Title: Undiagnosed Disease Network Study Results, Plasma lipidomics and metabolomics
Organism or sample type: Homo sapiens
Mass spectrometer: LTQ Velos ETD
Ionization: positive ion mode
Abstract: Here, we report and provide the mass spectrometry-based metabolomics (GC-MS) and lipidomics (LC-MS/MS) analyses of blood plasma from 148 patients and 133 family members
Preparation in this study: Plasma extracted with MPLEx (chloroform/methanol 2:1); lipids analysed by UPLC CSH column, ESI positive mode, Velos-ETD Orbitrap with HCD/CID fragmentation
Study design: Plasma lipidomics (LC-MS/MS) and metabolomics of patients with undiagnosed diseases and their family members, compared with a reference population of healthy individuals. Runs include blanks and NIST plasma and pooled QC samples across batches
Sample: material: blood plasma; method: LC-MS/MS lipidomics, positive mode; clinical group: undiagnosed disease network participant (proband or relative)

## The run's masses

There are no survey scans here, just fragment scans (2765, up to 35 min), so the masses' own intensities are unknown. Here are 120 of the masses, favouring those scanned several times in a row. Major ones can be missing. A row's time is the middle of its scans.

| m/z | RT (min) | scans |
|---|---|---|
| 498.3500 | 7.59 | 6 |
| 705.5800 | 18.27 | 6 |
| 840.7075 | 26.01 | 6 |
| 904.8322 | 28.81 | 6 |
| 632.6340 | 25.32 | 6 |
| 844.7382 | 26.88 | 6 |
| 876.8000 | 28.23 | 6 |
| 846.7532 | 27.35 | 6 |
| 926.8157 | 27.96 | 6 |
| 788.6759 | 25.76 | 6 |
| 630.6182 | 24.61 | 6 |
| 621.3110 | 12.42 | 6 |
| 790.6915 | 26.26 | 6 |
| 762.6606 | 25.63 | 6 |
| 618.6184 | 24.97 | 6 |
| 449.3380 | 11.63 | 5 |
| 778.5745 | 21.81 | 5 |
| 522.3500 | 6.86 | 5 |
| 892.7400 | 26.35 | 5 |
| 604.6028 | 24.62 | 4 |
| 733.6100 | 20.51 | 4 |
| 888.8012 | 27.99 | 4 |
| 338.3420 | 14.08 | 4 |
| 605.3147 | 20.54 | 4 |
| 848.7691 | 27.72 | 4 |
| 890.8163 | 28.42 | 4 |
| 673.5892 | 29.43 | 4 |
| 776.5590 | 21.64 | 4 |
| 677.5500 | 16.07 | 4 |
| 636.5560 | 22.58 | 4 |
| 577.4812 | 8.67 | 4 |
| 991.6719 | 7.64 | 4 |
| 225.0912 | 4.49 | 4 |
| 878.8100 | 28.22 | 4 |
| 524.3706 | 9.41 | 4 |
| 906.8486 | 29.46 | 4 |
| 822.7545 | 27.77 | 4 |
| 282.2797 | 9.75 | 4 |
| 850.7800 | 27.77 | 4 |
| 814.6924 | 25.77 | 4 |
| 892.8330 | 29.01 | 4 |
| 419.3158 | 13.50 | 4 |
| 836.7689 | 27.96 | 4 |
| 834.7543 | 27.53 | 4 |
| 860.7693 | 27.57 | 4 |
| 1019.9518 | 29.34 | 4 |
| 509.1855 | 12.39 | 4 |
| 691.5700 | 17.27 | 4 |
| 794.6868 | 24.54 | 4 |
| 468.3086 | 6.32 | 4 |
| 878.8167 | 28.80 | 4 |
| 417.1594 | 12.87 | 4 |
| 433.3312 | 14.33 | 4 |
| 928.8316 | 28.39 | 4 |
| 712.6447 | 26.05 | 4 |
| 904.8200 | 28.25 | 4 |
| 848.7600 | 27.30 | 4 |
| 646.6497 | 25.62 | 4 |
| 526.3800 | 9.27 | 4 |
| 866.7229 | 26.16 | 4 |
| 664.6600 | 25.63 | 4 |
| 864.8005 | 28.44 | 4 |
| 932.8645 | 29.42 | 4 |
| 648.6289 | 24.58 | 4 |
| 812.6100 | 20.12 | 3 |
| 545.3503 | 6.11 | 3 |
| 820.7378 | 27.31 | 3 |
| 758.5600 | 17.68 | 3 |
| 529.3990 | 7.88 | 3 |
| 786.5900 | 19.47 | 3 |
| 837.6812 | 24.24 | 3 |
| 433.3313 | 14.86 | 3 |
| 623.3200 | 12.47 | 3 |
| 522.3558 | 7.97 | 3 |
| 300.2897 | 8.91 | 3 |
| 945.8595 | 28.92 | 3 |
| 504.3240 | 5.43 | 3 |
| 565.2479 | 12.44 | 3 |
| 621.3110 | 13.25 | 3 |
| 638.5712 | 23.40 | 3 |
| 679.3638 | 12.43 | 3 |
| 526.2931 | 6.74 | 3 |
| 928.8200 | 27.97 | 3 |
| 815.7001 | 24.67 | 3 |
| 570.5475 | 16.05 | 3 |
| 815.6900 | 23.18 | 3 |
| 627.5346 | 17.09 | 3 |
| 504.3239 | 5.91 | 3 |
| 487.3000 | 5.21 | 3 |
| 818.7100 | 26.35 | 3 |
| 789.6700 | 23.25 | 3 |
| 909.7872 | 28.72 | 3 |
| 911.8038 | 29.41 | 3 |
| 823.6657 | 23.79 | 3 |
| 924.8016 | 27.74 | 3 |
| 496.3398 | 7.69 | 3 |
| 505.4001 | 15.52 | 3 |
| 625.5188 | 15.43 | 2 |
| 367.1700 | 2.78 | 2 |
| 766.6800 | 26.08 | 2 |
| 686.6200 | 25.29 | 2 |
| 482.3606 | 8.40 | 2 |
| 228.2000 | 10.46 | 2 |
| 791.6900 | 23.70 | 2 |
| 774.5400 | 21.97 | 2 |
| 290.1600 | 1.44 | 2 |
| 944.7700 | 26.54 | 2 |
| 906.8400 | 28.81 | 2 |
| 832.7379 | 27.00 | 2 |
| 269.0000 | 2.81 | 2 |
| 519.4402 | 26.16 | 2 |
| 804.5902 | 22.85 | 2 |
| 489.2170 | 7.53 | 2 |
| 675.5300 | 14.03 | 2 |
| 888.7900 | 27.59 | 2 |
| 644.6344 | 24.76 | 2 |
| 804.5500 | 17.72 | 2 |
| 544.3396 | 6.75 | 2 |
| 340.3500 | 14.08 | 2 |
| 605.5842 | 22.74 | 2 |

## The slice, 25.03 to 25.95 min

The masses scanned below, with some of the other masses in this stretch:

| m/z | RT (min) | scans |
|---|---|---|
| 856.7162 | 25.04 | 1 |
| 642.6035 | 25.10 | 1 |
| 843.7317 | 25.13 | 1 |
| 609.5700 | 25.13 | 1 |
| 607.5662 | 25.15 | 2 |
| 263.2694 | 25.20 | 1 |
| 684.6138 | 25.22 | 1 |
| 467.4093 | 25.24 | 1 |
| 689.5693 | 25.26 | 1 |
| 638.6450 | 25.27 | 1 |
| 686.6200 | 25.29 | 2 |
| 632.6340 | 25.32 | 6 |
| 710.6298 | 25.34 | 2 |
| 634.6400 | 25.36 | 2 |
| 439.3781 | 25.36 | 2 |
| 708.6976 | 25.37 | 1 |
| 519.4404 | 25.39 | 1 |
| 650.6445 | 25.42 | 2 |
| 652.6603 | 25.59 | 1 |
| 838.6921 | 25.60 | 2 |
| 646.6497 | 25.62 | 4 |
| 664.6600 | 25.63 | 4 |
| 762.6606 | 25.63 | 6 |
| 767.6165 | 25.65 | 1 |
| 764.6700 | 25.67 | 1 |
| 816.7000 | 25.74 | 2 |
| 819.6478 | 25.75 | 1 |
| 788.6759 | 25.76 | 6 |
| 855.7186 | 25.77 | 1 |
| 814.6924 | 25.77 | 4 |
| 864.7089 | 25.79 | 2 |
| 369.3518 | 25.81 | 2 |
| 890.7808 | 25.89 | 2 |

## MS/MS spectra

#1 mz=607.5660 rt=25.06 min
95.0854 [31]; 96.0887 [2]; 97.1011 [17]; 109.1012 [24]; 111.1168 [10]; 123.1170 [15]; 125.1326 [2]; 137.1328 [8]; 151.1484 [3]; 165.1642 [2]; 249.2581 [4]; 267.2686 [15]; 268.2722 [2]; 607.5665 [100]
Ion formula C39H75O4+; adduct and structure open. Confidence 1.00.
Fragment ions:
95.0854 C7H11+
97.1011 C7H13+
109.1012 C8H13+
111.1168 C8H15+
123.1170 C9H15+
125.1326 C9H17+
137.1328 C10H17+
151.1484 C11H19+
165.1642 C12H21+
249.2581 C18H33+
267.2686 C18H35O+
607.5665 precursor

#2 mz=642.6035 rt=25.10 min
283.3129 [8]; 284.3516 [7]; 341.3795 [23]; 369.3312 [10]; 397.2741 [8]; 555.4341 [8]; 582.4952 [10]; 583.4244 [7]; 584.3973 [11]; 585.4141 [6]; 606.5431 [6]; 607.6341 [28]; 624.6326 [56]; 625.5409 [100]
Best ion formula, uncertain: C39H80NO5+.

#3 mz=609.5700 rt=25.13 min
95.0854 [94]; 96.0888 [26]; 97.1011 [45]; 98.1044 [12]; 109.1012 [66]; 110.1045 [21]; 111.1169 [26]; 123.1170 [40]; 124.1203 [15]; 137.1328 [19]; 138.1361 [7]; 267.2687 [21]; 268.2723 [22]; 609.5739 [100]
Tentative formulas, best first: C41H73N2O+ 0.14. Low-mass fragments fit 137.1328 C10H17+, 123.1170 C9H15+, 111.1169 C8H15+, 109.1012 C8H13+, 97.1011 C7H13+, 95.0854 C7H11+.

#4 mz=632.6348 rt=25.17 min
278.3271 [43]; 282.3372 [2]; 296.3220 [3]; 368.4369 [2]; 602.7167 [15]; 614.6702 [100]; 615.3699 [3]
Ion formula C42H82NO2+; adduct and structure open. A better scan would help confirm this. Some main peaks are unassigned, so the spectrum may be mixed.

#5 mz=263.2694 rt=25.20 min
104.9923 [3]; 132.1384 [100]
Best ion formula, uncertain: C14H35N2O2+. Confidence 0.74.
Fragment ions:
132.1384 C7H18NO+

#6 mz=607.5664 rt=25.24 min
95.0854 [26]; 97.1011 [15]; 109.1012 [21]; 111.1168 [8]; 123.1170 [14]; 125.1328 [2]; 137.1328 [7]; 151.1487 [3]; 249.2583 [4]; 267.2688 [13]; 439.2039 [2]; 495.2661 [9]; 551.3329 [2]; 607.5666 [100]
Ion formula C39H75O4+; adduct and structure open. Confidence 1.00.
Fragment ions:
95.0854 C7H11+
97.1011 C7H13+
109.1012 C8H13+
111.1168 C8H15+
123.1170 C9H15+
125.1328 C9H17+
137.1328 C10H17+
151.1487 C11H19+
249.2583 C18H33+
267.2688 C18H35O+
607.5666 precursor

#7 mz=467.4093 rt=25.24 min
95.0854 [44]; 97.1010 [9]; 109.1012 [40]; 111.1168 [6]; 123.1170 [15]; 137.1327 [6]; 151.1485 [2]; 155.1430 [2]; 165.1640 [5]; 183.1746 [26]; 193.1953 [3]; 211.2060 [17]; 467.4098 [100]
Best ion formula, uncertain: C29H55O4+. Confidence 0.66. Likely class: Glycerolipids.
Fragment ions:
95.0854 C7H11+
97.1010 C7H13+
109.1012 C8H13+
111.1168 C8H15+
123.1170 C9H15+
137.1327 C10H17+
155.1430 C10H19O+
165.1640 C12H21+
183.1746 C12H23O+
193.1953 C14H25+
211.2060 C14H27O+
467.4098 precursor

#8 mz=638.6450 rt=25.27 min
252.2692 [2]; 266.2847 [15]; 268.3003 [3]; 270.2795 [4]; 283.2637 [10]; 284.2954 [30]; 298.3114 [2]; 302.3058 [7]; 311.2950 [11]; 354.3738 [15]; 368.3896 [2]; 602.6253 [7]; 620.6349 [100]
Likely the lipid Cer 41:0;O2 (C41H83NO3, [M+H]+). Confidence 0.82.
Fragment ions:
266.2847 C18H36N+
270.2795 C17H36NO+
283.2637 C18H35O2+
284.2954 C18H38NO+
302.3058 C18H40NO2+
311.2950 C20H39O2+
354.3738 C23H48NO+
602.6253 C41H80NO+
620.6349 C41H82NO2+

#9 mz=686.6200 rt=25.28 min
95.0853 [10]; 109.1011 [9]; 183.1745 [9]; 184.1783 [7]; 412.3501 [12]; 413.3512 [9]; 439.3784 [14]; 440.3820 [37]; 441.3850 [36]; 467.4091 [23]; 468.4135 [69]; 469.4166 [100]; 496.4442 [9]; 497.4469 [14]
Best ion formula, uncertain: C41H82NO6+. The selected precursor is its M+2 isotope peak.

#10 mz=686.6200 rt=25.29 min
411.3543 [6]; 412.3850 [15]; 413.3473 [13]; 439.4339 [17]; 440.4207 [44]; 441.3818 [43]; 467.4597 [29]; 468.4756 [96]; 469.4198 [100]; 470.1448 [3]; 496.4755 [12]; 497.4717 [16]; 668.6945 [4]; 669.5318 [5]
Best ion formula, uncertain: C41H82NO6+. The selected precursor is its M+2 isotope peak.

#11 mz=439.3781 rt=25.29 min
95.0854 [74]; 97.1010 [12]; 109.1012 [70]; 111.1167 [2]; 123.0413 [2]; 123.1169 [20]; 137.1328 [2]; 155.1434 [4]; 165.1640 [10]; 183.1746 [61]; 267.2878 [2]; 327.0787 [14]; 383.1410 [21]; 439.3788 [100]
Best ion formula, uncertain: C27H51O4+. May be an in-source fragment. Confidence 0.80.
Fragment ions:
95.0854 C7H11+
97.1010 C7H13+
109.1012 C8H13+
123.1169 C9H15+
155.1434 C10H19O+
165.1640 C12H21+
183.1746 C12H23O+
439.3788 precursor

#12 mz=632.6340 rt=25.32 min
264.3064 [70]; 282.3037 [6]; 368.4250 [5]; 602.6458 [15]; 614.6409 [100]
Ion formula C42H82NO2+; adduct and structure open. A better scan would help confirm this. Some main peaks are unassigned, so the spectrum may be mixed.

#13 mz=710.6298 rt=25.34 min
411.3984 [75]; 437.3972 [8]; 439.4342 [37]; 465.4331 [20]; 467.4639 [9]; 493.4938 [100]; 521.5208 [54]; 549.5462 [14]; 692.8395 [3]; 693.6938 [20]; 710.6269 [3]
Ion formula C43H84NO6+; adduct and structure open. A better scan would help confirm this.

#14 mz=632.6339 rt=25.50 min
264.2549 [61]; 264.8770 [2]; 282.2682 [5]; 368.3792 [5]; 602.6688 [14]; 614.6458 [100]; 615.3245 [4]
Best ion formula, uncertain: C42H82NO2+. A better scan would help confirm this. Some main peaks are unassigned, so the spectrum may be mixed.

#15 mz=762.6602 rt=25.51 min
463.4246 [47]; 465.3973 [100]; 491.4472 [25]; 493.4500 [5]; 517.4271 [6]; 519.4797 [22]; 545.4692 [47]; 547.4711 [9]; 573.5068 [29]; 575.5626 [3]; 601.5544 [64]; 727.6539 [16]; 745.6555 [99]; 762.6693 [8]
Ion formula C47H88NO6+; adduct and structure open.

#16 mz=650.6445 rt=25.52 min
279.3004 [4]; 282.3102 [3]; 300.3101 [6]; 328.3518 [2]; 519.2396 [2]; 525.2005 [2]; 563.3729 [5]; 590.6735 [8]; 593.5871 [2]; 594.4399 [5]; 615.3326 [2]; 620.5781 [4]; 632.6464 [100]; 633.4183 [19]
Ion formula C42H84NO3+; adduct and structure open. A better scan would help confirm this. Some main peaks are unassigned, so the spectrum may be mixed.

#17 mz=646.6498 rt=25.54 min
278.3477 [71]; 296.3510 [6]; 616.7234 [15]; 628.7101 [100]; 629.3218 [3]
Ion formula C43H84NO2+; adduct and structure open. A better scan would help confirm this. Some main peaks are unassigned, so the spectrum may be mixed.

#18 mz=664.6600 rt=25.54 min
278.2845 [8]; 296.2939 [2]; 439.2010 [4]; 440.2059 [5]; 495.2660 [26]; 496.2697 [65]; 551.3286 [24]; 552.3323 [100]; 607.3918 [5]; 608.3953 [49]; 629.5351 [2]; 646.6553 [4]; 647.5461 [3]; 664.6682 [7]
Best ion formula, uncertain: C43H86NO3+. Some main peaks are unassigned, so the spectrum may be mixed.

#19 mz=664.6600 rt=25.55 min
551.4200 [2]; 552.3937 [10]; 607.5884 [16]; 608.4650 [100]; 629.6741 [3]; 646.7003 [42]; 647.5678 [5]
Best ion formula, uncertain: C43H86NO3+. A better scan would help confirm this. Some main peaks are unassigned, so the spectrum may be mixed.

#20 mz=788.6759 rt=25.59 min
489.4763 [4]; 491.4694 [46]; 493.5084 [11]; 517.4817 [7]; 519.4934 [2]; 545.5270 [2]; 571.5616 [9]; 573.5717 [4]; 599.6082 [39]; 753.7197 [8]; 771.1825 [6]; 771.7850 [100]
Best ion formula, uncertain: C49H90NO6+. A better scan would help confirm this. Some main peaks are unassigned, so the spectrum may be mixed.

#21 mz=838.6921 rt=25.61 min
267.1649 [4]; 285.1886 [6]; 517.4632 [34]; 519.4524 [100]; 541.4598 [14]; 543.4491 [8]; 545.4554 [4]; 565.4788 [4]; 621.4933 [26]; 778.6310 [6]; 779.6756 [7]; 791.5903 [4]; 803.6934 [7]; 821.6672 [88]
Ion formula C53H92NO6+; adduct and structure open. Confidence 0.91.
Fragment ions:
517.4632 C34H61O3+
541.4598 C36H61O3+
821.6672 C53H89O6+

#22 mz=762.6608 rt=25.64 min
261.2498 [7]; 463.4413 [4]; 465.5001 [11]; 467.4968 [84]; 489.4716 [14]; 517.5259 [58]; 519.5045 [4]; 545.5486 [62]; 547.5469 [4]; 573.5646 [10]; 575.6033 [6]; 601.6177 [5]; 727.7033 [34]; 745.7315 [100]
Best ion formula, uncertain: C47H88NO6+. A better scan would help confirm this. Some main peaks are unassigned, so the spectrum may be mixed.

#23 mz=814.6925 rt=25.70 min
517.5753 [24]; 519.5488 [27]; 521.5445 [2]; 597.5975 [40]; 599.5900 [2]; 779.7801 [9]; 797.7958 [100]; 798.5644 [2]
Best ion formula, uncertain: C51H92NO6+. Some main peaks are unassigned, so the spectrum may be mixed.

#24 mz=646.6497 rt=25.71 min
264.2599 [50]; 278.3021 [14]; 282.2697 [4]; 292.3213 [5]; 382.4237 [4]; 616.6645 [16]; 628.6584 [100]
Best ion formula, uncertain: C43H84NO2+. A better scan would help confirm this. Some main peaks are unassigned, so the spectrum may be mixed.

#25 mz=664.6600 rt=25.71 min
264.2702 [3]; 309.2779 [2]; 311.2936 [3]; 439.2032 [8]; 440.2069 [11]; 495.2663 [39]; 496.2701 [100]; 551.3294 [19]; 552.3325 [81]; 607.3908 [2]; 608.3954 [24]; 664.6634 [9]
Best ion formula, uncertain: C43H86NO3+. Some main peaks are unassigned, so the spectrum may be mixed.

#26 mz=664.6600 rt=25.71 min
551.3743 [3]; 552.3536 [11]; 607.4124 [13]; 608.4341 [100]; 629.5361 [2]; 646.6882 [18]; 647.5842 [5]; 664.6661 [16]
Best ion formula, uncertain: C43H86NO3+. A better scan would help confirm this. Some main peaks are unassigned, so the spectrum may be mixed.

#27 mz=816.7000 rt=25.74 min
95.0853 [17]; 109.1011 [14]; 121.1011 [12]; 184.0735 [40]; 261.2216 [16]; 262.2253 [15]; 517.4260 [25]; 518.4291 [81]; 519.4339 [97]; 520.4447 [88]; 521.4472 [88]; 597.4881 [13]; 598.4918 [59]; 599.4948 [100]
Low-mass fragments fit 121.1011 C9H13+, 109.1011 C8H13+, 95.0853 C7H11+.

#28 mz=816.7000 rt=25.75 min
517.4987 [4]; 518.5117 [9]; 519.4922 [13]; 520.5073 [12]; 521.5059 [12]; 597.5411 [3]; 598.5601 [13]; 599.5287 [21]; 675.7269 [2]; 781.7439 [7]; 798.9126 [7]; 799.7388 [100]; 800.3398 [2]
Best ion formula, uncertain: C51H92NO6+. The selected precursor is its M+2 isotope peak.

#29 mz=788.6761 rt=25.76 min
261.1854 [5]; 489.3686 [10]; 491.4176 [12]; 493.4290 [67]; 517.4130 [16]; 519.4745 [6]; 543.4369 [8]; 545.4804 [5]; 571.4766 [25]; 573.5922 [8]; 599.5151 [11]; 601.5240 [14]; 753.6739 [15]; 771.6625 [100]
Ion formula C49H90NO6+; adduct and structure open.

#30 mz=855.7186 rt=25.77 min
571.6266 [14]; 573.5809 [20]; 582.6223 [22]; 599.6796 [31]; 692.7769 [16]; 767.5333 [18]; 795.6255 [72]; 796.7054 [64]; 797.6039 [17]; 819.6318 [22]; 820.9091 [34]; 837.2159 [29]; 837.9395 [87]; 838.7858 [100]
Best ion formula, uncertain: C53H95N2O6+. This ion alone may not settle the call.

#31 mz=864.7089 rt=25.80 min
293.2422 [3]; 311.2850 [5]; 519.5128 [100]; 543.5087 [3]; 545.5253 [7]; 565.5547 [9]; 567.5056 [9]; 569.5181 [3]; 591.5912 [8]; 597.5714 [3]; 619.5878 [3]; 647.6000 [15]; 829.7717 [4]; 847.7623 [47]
Best ion formula, uncertain: C55H94NO6+. Confidence 0.52.
Fragment ions:
519.5128 C35H67O2+
565.5547 C37H73O3+

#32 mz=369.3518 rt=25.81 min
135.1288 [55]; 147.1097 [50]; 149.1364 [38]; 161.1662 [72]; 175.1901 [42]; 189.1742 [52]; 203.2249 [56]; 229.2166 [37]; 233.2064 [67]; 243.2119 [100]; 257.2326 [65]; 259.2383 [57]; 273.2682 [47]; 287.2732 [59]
Best ion formula, uncertain: C27H45+. Some main peaks are unassigned, so the spectrum may be mixed.

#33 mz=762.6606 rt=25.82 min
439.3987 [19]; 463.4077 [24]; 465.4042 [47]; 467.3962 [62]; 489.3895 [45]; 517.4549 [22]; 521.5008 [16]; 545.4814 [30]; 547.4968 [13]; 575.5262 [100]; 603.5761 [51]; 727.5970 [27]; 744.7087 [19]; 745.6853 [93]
Best ion formula, uncertain: C47H88NO6+.

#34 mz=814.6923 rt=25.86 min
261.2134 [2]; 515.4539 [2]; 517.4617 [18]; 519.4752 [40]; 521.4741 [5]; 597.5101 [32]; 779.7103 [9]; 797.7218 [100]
Best ion formula, uncertain: C51H92NO6+. Some main peaks are unassigned, so the spectrum may be mixed.

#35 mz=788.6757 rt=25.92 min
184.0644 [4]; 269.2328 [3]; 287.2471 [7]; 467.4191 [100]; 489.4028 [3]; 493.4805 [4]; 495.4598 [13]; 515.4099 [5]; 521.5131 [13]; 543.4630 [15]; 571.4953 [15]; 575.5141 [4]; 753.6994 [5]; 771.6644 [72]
Best ion formula, uncertain: C49H90NO6+.

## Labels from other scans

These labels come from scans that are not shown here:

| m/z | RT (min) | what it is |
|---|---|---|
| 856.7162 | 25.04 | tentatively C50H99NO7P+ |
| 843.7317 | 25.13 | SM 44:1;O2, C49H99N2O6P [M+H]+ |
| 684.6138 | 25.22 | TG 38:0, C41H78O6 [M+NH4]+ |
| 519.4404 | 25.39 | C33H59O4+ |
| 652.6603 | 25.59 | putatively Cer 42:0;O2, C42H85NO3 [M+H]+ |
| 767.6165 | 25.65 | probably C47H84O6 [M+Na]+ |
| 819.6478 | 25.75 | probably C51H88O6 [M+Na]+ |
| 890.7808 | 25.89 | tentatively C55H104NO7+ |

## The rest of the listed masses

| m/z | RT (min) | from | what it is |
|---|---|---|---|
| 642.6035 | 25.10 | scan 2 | tentatively C39H80NO5+ |
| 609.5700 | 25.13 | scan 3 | no label |
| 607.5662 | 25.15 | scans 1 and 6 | C39H75O4+ |
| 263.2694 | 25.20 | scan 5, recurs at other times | tentatively C14H35N2O2+ (perhaps background, or a peak's tail) |
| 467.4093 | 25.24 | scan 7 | tentatively C29H55O4+ |
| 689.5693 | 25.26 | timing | probably [M+Na]+ of the molecule that gives 684.6138 (TG 38:0) |
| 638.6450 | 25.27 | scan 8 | likely Cer 41:0;O2, C41H83NO3 [M+H]+ |
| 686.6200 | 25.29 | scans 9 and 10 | perhaps an isotope peak of C41H82NO6+ |
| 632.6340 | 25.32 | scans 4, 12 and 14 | probably C42H82NO2+ (the spectrum may be mixed) |
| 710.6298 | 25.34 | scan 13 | probably C43H84NO6+ |
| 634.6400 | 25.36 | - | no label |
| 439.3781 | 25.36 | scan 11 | tentatively C27H51O4+ |
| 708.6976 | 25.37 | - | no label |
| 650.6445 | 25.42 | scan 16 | probably C42H84NO3+ (the spectrum may be mixed) |
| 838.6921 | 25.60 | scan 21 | C53H92NO6+ |
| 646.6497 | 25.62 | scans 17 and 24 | probably C43H84NO2+ (the spectrum may be mixed) |
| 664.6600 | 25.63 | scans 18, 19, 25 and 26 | tentatively C43H86NO3+ (the spectrum may be mixed) |
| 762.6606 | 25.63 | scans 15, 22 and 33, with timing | probably [M+NH4]+ of the molecule that gives 767.6165 (C47H84O6) |
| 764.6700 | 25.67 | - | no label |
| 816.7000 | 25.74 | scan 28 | perhaps an isotope peak of C51H92NO6+ |
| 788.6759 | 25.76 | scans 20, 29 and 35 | tentatively C49H90NO6+ (the spectrum may be mixed) |
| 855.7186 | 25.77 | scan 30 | tentatively C53H95N2O6+ |
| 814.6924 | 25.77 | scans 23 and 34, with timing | probably [M+NH4]+ of the molecule that gives 819.6478 (C51H88O6) |
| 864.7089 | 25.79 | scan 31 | tentatively C55H94NO6+ |
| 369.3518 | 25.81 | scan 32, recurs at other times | tentatively C27H45+ (the spectrum may be mixed) (perhaps background, or a peak's tail) |

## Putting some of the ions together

- At 25.22 min, 2 masses probably come from one molecule, TG 38:0 (C41H78O6): 684.6138 [M+NH4]+ and 689.5693 [M+Na]+.
- At 25.65 min, 2 masses probably come from one molecule, C47H84O6: 767.6165 [M+Na]+ and 762.6606 [M+NH4]+.
- At 25.75 min, 2 masses probably come from one molecule, C51H88O6: 819.6478 [M+Na]+ and 814.6924 [M+NH4]+.